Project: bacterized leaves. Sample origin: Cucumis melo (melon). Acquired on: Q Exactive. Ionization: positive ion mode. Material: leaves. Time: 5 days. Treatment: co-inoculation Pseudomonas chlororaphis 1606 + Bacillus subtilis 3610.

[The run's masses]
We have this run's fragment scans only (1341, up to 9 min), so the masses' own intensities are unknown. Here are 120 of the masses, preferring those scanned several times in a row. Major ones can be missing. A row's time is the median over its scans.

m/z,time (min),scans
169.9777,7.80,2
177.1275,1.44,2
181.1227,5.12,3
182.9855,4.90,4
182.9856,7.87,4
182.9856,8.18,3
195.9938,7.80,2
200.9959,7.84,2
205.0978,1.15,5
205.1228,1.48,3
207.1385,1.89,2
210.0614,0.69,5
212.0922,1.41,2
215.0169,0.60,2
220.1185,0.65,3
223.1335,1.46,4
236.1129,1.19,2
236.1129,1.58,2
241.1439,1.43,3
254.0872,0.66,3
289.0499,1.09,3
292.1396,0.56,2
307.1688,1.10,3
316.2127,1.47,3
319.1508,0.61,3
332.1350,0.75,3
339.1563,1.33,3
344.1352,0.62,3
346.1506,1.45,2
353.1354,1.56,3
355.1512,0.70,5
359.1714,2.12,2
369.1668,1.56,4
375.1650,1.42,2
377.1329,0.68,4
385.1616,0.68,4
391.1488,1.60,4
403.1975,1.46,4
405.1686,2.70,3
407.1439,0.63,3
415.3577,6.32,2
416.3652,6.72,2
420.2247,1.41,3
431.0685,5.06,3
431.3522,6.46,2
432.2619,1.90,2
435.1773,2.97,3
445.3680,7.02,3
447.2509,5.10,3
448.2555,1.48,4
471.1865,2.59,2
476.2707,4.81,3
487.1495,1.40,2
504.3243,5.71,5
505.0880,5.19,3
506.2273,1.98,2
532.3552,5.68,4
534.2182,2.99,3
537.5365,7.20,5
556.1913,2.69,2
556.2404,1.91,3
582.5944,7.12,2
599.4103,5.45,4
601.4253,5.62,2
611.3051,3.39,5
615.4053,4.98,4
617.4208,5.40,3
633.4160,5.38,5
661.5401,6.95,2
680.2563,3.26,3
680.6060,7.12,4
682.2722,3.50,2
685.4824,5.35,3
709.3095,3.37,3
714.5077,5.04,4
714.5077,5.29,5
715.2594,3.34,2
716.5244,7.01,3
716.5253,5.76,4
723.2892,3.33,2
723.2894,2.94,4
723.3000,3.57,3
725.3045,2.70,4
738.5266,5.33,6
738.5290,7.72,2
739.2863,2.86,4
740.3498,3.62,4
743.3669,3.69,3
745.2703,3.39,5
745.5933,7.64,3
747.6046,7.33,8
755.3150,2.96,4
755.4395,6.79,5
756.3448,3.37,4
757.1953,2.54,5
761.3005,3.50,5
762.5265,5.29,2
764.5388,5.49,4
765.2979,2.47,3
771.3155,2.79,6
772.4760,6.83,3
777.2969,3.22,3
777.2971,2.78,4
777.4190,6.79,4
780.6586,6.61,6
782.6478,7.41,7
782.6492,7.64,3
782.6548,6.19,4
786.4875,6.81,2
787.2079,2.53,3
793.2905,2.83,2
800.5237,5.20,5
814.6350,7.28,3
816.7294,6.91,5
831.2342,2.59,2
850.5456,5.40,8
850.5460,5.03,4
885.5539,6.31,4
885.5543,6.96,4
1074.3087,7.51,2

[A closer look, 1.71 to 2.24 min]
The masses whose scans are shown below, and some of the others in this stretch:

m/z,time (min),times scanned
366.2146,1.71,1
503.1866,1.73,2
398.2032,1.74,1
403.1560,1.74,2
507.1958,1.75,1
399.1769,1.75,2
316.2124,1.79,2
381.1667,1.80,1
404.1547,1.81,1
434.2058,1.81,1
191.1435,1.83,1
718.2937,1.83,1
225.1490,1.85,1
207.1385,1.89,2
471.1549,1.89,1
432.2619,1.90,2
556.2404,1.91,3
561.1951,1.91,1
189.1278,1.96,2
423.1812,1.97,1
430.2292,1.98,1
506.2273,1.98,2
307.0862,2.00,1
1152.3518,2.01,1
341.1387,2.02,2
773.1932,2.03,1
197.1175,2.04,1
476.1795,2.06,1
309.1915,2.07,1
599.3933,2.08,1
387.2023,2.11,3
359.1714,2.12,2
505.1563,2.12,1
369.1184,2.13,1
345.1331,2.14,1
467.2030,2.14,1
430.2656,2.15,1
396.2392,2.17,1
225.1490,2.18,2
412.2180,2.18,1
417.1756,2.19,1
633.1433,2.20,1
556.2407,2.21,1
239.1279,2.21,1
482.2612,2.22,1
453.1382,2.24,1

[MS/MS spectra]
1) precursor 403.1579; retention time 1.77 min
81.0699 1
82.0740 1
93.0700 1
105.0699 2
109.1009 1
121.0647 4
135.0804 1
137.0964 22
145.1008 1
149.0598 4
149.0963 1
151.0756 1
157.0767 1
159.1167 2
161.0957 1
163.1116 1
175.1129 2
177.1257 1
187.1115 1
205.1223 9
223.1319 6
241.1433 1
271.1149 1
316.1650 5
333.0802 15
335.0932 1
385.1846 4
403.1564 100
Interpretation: Tentatively C=C(C)CCOC1OC(COC2OCC(O)C(O)C2O)C(O)C(O)C1O or a related isomer (C16H28O10, [M+Na]+). (p = 0.51). Class: Fatty Acyls. Another ion of the same compound would help confirm this.
Annotated peaks:
  403.1564 C16H28NaO10+ precursor
  333.0802 C11H18NaO10+ (C5H10 lost)
  271.1149 C11H20NaO6+ (C5H8O4 lost)
  241.1433 C13H21O4+ (C3H7NaO6 lost)
  205.1223 C13H17O2+
  187.1115 C13H15O+
  177.1257 C10H18NaO+
  175.1129 C12H15O+
  163.1116 C11H15O+
  161.0957 C11H13O+
  159.1167 C12H15+
  151.0756 C9H11O2+
  149.0963 C10H13O+
  149.0598 C9H9O2+
  145.1008 C11H13+
  137.0964 C9H13O+
  135.0804 C9H11O+
  121.0647 C8H9O+
  109.1009 C8H13+
  105.0699 C8H9+
  93.0700 C7H9+
  81.0699 C6H9+

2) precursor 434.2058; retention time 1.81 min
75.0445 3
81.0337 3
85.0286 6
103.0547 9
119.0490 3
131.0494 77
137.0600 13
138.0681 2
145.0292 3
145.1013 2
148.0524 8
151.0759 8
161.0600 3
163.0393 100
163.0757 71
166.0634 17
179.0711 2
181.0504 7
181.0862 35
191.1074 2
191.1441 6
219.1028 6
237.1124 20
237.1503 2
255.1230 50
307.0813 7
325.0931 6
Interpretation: Low-mass fragments fit 151.0759 C9H11O2+, 103.0547 C8H7+, 85.0286 C4H5O2+. No confident formula. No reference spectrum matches.

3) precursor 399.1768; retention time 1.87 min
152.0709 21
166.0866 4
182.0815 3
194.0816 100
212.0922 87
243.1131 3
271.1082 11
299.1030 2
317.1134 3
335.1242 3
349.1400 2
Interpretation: C18H27N2O8+; most likely C18H26N2O8 as [M+H]+. No structure assigned. (p = 0.74).
Annotated peaks:
  271.1082 C15H15N2O3+
  212.0922 C10H14NO4+ (C8H13NO4 lost)
  194.0816 C10H12NO3+
  166.0866 C9H12NO2+
  152.0709 C8H10NO2+

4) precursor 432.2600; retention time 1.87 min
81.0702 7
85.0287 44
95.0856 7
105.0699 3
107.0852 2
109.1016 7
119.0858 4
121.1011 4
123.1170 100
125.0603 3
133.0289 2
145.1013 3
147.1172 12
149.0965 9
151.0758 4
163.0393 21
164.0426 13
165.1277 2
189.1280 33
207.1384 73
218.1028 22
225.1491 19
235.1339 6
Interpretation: Ion formula probably C21H38NO8+. (p = 0.73).
Annotated peaks:
  235.1339 C14H19O3+
  225.1491 C13H21O3+
  218.1028 C9H16NO5+
  207.1384 C13H19O2+
  189.1280 C13H17O+
  163.0393 C9H7O3+
  149.0965 C10H13O+
  147.1172 C11H15+
  123.1170 C9H15+
  109.1016 C8H13+
  95.0856 C7H11+
  85.0287 C4H5O2+
  81.0702 C6H9+

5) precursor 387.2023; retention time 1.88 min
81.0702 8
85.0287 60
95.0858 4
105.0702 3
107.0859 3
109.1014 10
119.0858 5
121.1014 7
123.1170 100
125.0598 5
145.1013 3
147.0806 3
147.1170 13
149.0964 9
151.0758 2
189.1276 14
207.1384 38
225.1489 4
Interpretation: C19H31O8+; most likely C19H30O8 as [M+H]+. No structure assigned. (p = 0.90). Class: Prenol lipids.
Structure candidates for C19H30O8 [M+H]+, most likely first:
  CC(=O)C=C(O)C1=C(C)CC(OC2OC(CO)C(O)C(O)C2O)CC1(C)C (0.32)
  CC(=O)C=CC12OC1(C)CC(OC1OC(CO)C(O)C(O)C1O)CC2(C)C (0.11)
  Citroside A, CC(=O)C=C=C1C(C)(C)CC(O)CC1(C)OC1OC(CO)C(O)C(O)C1O (0.04)
  not listed (0.53)
Annotated peaks:
  225.1489 C13H21O3+ (C6H10O5 lost)
  207.1384 C13H19O2+ (C6H12O6 lost)
  189.1276 C13H17O+ (C6H14O7 lost)
  149.0964 C10H13O+
  147.1170 C11H15+
  125.0598 C7H9O2+
  123.1170 C9H15+
  121.1014 C9H13+
  119.0858 C9H11+
  109.1014 C8H13+
  85.0287 C4H5O2+
  81.0702 C6H9+

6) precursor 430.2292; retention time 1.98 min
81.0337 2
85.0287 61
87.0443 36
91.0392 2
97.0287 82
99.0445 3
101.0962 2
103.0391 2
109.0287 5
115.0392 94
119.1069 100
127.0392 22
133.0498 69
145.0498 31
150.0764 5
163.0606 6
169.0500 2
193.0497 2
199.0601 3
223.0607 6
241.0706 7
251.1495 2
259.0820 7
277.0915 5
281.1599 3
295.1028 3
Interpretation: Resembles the [M+NH4]+ spectrum of 3-Hexenylvicianoside (CCC=CCCOC1OC(COC2OCC(O)C(O)C2O)C(O)C(O)C1O, m/z 412.2177); the precursor differs by +H2O. Ion formula C17H36NO11+. The link is tentative.
Annotated peaks:
  281.1599 C12H25O7+ (C5H11NO4 lost)
  251.1495 C11H23O6+ (C6H13NO5 lost)
  223.0607 C11H11O5+
  199.0601 C9H11O5+
  193.0497 C10H9O4+
  163.0606 C6H11O5+
  150.0764 C5H12NO4+
  145.0498 C6H9O4+
  133.0498 C5H9O4+
  127.0392 C6H7O3+
  119.1069 C6H15O2+
  115.0392 C5H7O3+
  109.0287 C6H5O2+
  103.0391 C4H7O3+
  101.0962 C6H13O+
  99.0445 C5H7O2+
  97.0287 C5H5O2+
  91.0392 C3H7O3+
  87.0443 C4H7O2+
  85.0287 C4H5O2+

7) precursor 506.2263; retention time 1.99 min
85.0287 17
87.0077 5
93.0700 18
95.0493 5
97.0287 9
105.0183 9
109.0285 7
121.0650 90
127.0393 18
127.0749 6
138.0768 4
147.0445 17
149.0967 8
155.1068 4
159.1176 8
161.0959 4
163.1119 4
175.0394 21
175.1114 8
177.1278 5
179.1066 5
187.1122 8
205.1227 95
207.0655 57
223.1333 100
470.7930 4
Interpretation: Low-mass fragments fit 159.1176 C12H15+, 149.0967 C10H13O+, 127.0393 C6H7O3+, 121.0650 C8H9O+, 109.0285 C6H5O2+, 105.0183 C3H5O4+, 97.0287 C5H5O2+, 93.0700 C7H9+, 87.0077 C3H3O3+, 85.0287 C4H5O2+. Ranked ion formulas (unconfirmed): C22H36NO12+, score 0.30. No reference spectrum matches.

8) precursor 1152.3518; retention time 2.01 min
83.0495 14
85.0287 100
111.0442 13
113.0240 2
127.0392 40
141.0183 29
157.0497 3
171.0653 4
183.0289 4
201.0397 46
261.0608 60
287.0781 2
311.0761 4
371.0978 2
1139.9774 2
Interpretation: Low-mass fragments fit 127.0392 C6H7O3+, 111.0442 C6H7O2+, 85.0287 C4H5O2+, 83.0495 C5H7O+. No confident formula. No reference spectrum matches.

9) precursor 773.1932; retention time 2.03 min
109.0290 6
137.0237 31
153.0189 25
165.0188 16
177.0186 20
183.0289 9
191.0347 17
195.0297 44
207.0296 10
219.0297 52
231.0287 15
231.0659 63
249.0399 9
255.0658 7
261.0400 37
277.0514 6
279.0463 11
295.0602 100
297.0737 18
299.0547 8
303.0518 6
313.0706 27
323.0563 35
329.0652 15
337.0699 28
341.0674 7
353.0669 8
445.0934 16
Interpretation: C36H37O19+; most likely C36H36O19 as [M+H]+. No structure assigned. (p = 0.80).
Annotated peaks:
  445.0934 C25H17O8+
  353.0669 C19H13O7+
  341.0674 C18H13O7+
  337.0699 C19H13O6+
  329.0652 C17H13O7+
  323.0563 C18H11O6+
  313.0706 C17H13O6+
  303.0518 C15H11O7+
  299.0547 C16H11O6+
  295.0602 C17H11O5+
  261.0400 C13H9O6+
  255.0658 C15H11O4+
  249.0399 C12H9O6+
  231.0659 C13H11O4+
  231.0287 C12H7O5+
  219.0297 C11H7O5+
  207.0296 C10H7O5+
  195.0297 C9H7O5+
  191.0347 C10H7O4+
  183.0289 C8H7O5+
  177.0186 C9H5O4+
  165.0188 C8H5O4+
  153.0189 C7H5O4+
  137.0237 C7H5O3+
  109.0290 C6H5O2+

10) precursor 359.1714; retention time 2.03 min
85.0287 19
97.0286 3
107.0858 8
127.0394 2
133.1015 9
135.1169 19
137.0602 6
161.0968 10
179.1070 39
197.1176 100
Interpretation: Tentatively CC1(C)CC(OC2OC(CO)C(O)C(O)C2O)CC2(C)OC(=O)C=C12 or a related isomer (C17H26O8, [M+H]+). (p = 0.62). Class: Organooxygen compounds.
Annotated peaks:
  197.1176 C11H17O3+ (C6H10O5 lost)
  179.1070 C11H15O2+ (C6H12O6 lost)
  161.0968 C11H13O+ (C6H14O7 lost)
  137.0602 C8H9O2+
  135.1169 C10H15+
  133.1015 C10H13+
  107.0858 C8H11+
  85.0287 C4H5O2+

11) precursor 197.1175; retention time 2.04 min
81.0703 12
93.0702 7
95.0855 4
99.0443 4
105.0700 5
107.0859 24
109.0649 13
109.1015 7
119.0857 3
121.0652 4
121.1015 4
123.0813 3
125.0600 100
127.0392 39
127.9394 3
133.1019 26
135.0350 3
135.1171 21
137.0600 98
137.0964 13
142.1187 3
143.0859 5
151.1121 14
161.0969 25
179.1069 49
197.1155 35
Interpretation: Ion formula C11H17O3+; adduct and structure open. (p = 1.00).
Annotated peaks:
  197.1155 C11H17O3+ precursor
  179.1069 C11H15O2+ (H2O lost)
  161.0969 C11H13O+ (2 H2O lost)
  151.1121 C10H15O+ (CH2O2 lost)
  143.0859 C11H11+ (3 H2O lost)
  137.0964 C9H13O+ (C2H4O2 lost)
  137.0600 C8H9O2+ (C3H8O lost)
  135.1171 C10H15+ (CH2O3 lost)
  133.1019 C10H13+ (CH2O2 + H2O lost)
  127.0392 C6H7O3+ (C5H10 lost)
  125.0600 C7H9O2+ (C4H8O lost)
  121.0652 C8H9O+ (C3H8O2 lost)
  109.1015 C8H13+ (C3H4O3 lost)
  109.0649 C7H9O+ (C4H8O2 lost)
  107.0859 C8H11+ (C3H6O3 lost)
  105.0700 C8H9+ (C3H8O3 lost)
  99.0443 C5H7O2+ (C6H10O lost)
  93.0702 C7H9+ (C4H8O3 lost)
  81.0703 C6H9+ (C5H8O3 lost)

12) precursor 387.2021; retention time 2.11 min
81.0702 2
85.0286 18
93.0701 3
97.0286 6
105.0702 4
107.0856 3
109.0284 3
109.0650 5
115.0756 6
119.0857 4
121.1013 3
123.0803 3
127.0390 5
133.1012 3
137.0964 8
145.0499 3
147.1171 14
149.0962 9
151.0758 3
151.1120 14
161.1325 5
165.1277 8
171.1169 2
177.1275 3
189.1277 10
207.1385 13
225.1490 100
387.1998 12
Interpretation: Level 3: related to the [M+H]+ ion of Megastigm-5-en-4-one 9-glucoside, CC1=C(CCC(C)OC2OC(CO)C(O)C(O)C2O)C(C)(C)CCC1=O, with +O -H2 (+13.9793 Da). Formula C19H30O8, [M+H]+. The formula is firmer than the structure.
Annotated peaks:
  387.1998 C19H31O8+ precursor
  225.1490 C13H21O3+ (C6H10O5 lost)
  207.1385 C13H19O2+ (C6H12O6 lost)
  189.1277 C13H17O+ (C6H14O7 lost)
  165.1277 C11H17O+
  151.0758 C9H11O2+
  149.0962 C10H13O+
  147.1171 C11H15+
  145.0499 C6H9O4+
  137.0964 C9H13O+
  133.1012 C10H13+
  127.0390 C6H7O3+
  123.0803 C8H11O+
  121.1013 C9H13+
  119.0857 C9H11+
  109.0650 C7H9O+
  107.0856 C8H11+
  105.0702 C8H9+
  97.0286 C5H5O2+
  93.0701 C7H9+
  85.0286 C4H5O2+
  81.0702 C6H9+

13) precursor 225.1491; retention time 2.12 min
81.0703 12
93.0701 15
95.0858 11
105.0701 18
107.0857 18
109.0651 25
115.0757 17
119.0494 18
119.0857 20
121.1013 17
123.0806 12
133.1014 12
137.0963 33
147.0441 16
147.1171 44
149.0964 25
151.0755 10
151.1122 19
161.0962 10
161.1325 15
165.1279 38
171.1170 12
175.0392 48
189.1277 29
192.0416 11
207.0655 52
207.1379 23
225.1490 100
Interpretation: C13H21O3+; most likely C13H20O3 as [M+H]+. No structure assigned. (p = 0.93).
Annotated peaks:
  225.1490 C13H21O3+ precursor
  207.1379 C13H19O2+ (H2O lost)
  189.1277 C13H17O+ (2 H2O lost)
  171.1170 C13H15+ (3 H2O lost)
  165.1279 C11H17O+ (C2H4O2 lost)
  161.1325 C12H17+ (CH2O2 + H2O lost)
  161.0962 C11H13O+
  151.1122 C10H15O+ (C3H6O2 lost)
  151.0755 C9H11O2+ (C4H10O lost)
  149.0964 C10H13O+ (C3H8O2 lost)
  147.1171 C11H15+ (C2H6O3 lost)
  137.0963 C9H13O+ (C4H8O2 lost)
  133.1014 C10H13+ (C3H8O3 lost)
  123.0806 C8H11O+ (C5H10O2 lost)
  121.1013 C9H13+ (C4H8O3 lost)
  119.0857 C9H11+ (C4H10O3 lost)
  119.0494 C8H7O+
  115.0757 C6H11O2+ (C7H10O lost)
  109.0651 C7H9O+ (C6H12O2 lost)
  107.0857 C8H11+ (C5H10O3 lost)
  105.0701 C8H9+ (C5H12O3 lost)
  95.0858 C7H11+ (C6H10O3 lost)
  93.0701 C7H9+ (C6H12O3 lost)
  81.0703 C6H9+ (C7H12O3 lost)

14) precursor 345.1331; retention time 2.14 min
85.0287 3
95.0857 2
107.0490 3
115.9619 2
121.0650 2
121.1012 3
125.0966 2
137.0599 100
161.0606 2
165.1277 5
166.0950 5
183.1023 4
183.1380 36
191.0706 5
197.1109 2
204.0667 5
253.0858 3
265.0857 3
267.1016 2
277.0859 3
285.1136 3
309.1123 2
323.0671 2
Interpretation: Ranked ion formulas (unconfirmed): C19H21O6+, score 0.48. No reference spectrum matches.

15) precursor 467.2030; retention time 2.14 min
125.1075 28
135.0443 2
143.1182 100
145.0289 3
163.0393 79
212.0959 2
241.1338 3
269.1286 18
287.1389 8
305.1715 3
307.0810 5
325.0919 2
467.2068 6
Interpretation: Ion formula probably C22H31N2O9+. (p = 0.68).
Annotated peaks:
  467.2068 C22H31N2O9+ precursor
  307.0810 C15H15O7+ (C7H16N2O2 lost)
  287.1389 C16H19N2O3+ (C6H12O6 lost)
  269.1286 C16H17N2O2+ (C6H14O7 lost)
  163.0393 C9H7O3+
  143.1182 C7H15N2O+
  125.1075 C7H13N2+

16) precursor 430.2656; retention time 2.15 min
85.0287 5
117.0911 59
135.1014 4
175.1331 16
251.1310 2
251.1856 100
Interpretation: C18H40NO10+; most likely C18H36O10 as [M+NH4]+. No structure assigned. (p = 0.99).
Annotated peaks:
  251.1856 C12H27O5+ (C6H13NO5 lost)
  175.1331 C9H19O3+
  117.0911 C6H13O2+
  85.0287 C4H5O2+

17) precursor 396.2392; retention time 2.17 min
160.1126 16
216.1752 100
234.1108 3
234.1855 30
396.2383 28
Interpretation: The ion is best explained as C21H34NO6+.
Annotated peaks:
  396.2383 C21H34NO6+ precursor
  234.1855 C15H24NO+ (C6H10O5 lost)
  216.1752 C15H22N+ (C6H12O6 lost)
  160.1126 C11H14N+

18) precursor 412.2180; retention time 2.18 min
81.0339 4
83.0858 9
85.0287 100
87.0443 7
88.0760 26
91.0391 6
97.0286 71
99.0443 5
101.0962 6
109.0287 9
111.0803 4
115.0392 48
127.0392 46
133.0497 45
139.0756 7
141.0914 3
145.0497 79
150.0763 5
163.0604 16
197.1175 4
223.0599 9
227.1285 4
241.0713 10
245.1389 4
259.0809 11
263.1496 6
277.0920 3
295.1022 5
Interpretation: Ion formula C17H34NO10+; adduct and structure open. (p = 1.00). Class: Fatty Acyls.
Annotated peaks:
  295.1022 C11H19O9+ (C6H15NO lost)
  263.1496 C12H23O6+ (C5H11NO4 lost)
  245.1389 C12H21O5+ (C5H13NO5 lost)
  223.0599 C11H11O5+
  197.1175 C11H17O3+
  163.0604 C6H11O5+
  150.0763 C5H12NO4+
  145.0497 C6H9O4+
  139.0756 C8H11O2+
  133.0497 C5H9O4+
  127.0392 C6H7O3+
  115.0392 C5H7O3+
  109.0287 C6H5O2+
  101.0962 C6H13O+
  99.0443 C5H7O2+
  97.0286 C5H5O2+
  91.0391 C3H7O3+
  87.0443 C4H7O2+
  85.0287 C4H5O2+
  83.0858 C6H11+

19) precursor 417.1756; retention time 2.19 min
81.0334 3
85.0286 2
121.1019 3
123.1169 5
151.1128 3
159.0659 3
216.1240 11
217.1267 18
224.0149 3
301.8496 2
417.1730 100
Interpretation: Ion formula probably C17H30NaO10+. Another ion of the same compound would help confirm this.

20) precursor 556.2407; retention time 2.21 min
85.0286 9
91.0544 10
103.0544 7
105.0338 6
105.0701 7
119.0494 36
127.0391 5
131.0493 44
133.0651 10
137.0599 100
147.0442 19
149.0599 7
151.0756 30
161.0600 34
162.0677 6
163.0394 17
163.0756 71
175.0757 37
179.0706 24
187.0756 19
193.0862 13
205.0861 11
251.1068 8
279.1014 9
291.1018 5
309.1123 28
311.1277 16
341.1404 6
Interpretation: Tentatively COc1cc(C(OC2OC(CO)C(O)C(O)C2O)C(CO)Oc2ccc(C=CCO)cc2OC)ccc1O or a related isomer (C26H34O12, [M+NH4]+). (p = 0.53).
Annotated peaks:
  291.1018 C19H15O3+
  279.1014 C18H15O3+
  251.1068 C17H15O2+
  205.0861 C12H13O3+
  193.0862 C11H13O3+
  187.0756 C12H11O2+
  179.0706 C10H11O3+
  175.0757 C11H11O2+
  163.0756 C10H11O2+
  163.0394 C9H7O3+
  161.0600 C10H9O2+
  151.0756 C9H11O2+
  149.0599 C9H9O2+
  147.0442 C9H7O2+
  137.0599 C8H9O2+
  133.0651 C9H9O+
  131.0493 C9H7O+
  127.0391 C6H7O3+
  119.0494 C8H7O+
  105.0701 C8H9+
  105.0338 C7H5O+
  103.0544 C8H7+
  91.0544 C7H7+
  85.0286 C4H5O2+

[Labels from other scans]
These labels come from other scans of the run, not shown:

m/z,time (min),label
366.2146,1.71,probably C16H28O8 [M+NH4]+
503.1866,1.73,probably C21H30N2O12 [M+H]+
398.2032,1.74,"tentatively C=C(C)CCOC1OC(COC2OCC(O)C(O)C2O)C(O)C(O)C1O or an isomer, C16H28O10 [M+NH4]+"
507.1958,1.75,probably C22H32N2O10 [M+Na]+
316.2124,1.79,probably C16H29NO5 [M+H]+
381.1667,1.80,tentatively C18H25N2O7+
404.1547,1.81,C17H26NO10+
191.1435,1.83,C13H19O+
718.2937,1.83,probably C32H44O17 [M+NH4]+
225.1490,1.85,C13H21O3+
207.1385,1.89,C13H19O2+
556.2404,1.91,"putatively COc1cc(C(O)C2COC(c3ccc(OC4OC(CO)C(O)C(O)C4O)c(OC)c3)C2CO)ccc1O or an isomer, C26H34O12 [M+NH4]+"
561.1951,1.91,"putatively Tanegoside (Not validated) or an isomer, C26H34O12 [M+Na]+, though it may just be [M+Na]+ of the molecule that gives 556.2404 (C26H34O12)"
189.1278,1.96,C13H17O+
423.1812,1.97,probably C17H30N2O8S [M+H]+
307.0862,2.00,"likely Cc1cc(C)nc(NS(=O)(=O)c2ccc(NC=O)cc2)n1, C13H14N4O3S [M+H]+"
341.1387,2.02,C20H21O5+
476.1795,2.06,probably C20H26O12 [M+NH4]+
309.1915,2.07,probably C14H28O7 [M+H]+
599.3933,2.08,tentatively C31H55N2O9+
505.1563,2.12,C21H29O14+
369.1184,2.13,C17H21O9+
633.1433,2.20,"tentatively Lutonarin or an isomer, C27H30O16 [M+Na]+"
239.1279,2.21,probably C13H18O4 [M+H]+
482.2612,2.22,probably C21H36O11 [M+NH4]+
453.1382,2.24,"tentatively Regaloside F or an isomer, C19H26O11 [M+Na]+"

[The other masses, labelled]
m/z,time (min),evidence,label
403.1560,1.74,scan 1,"tentatively C=C(C)CCOC1OC(COC2OCC(O)C(O)C2O)C(O)C(O)C1O or an isomer, C16H28O10 [M+Na]+"
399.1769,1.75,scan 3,probably C18H26N2O8 [M+H]+
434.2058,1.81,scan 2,unassigned
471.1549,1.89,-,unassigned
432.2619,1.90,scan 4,tentatively C21H38NO8+
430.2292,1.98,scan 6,C17H36NO11+
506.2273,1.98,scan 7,unassigned
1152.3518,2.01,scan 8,unassigned
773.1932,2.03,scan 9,probably C36H36O19 [M+H]+
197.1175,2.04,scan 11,C11H17O3+
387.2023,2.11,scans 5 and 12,probably C19H30O8 [M+H]+
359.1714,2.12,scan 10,"tentatively CC1(C)CC(OC2OC(CO)C(O)C(O)C2O)CC2(C)OC(=O)C=C12 or an isomer, C17H26O8 [M+H]+"
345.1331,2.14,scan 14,unassigned
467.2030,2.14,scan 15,tentatively C22H31N2O9+
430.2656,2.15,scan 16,probably C18H36O10 [M+NH4]+
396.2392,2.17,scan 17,C21H34NO6+
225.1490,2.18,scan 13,probably C13H20O3 [M+H]+
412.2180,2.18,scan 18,C17H34NO10+
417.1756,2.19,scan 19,tentatively C17H30NaO10+
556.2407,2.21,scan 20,"tentatively COc1cc(C(OC2OC(CO)C(O)C(O)C2O)C(CO)Oc2ccc(C=CCO)cc2OC)ccc1O or an isomer, C26H34O12 [M+NH4]+"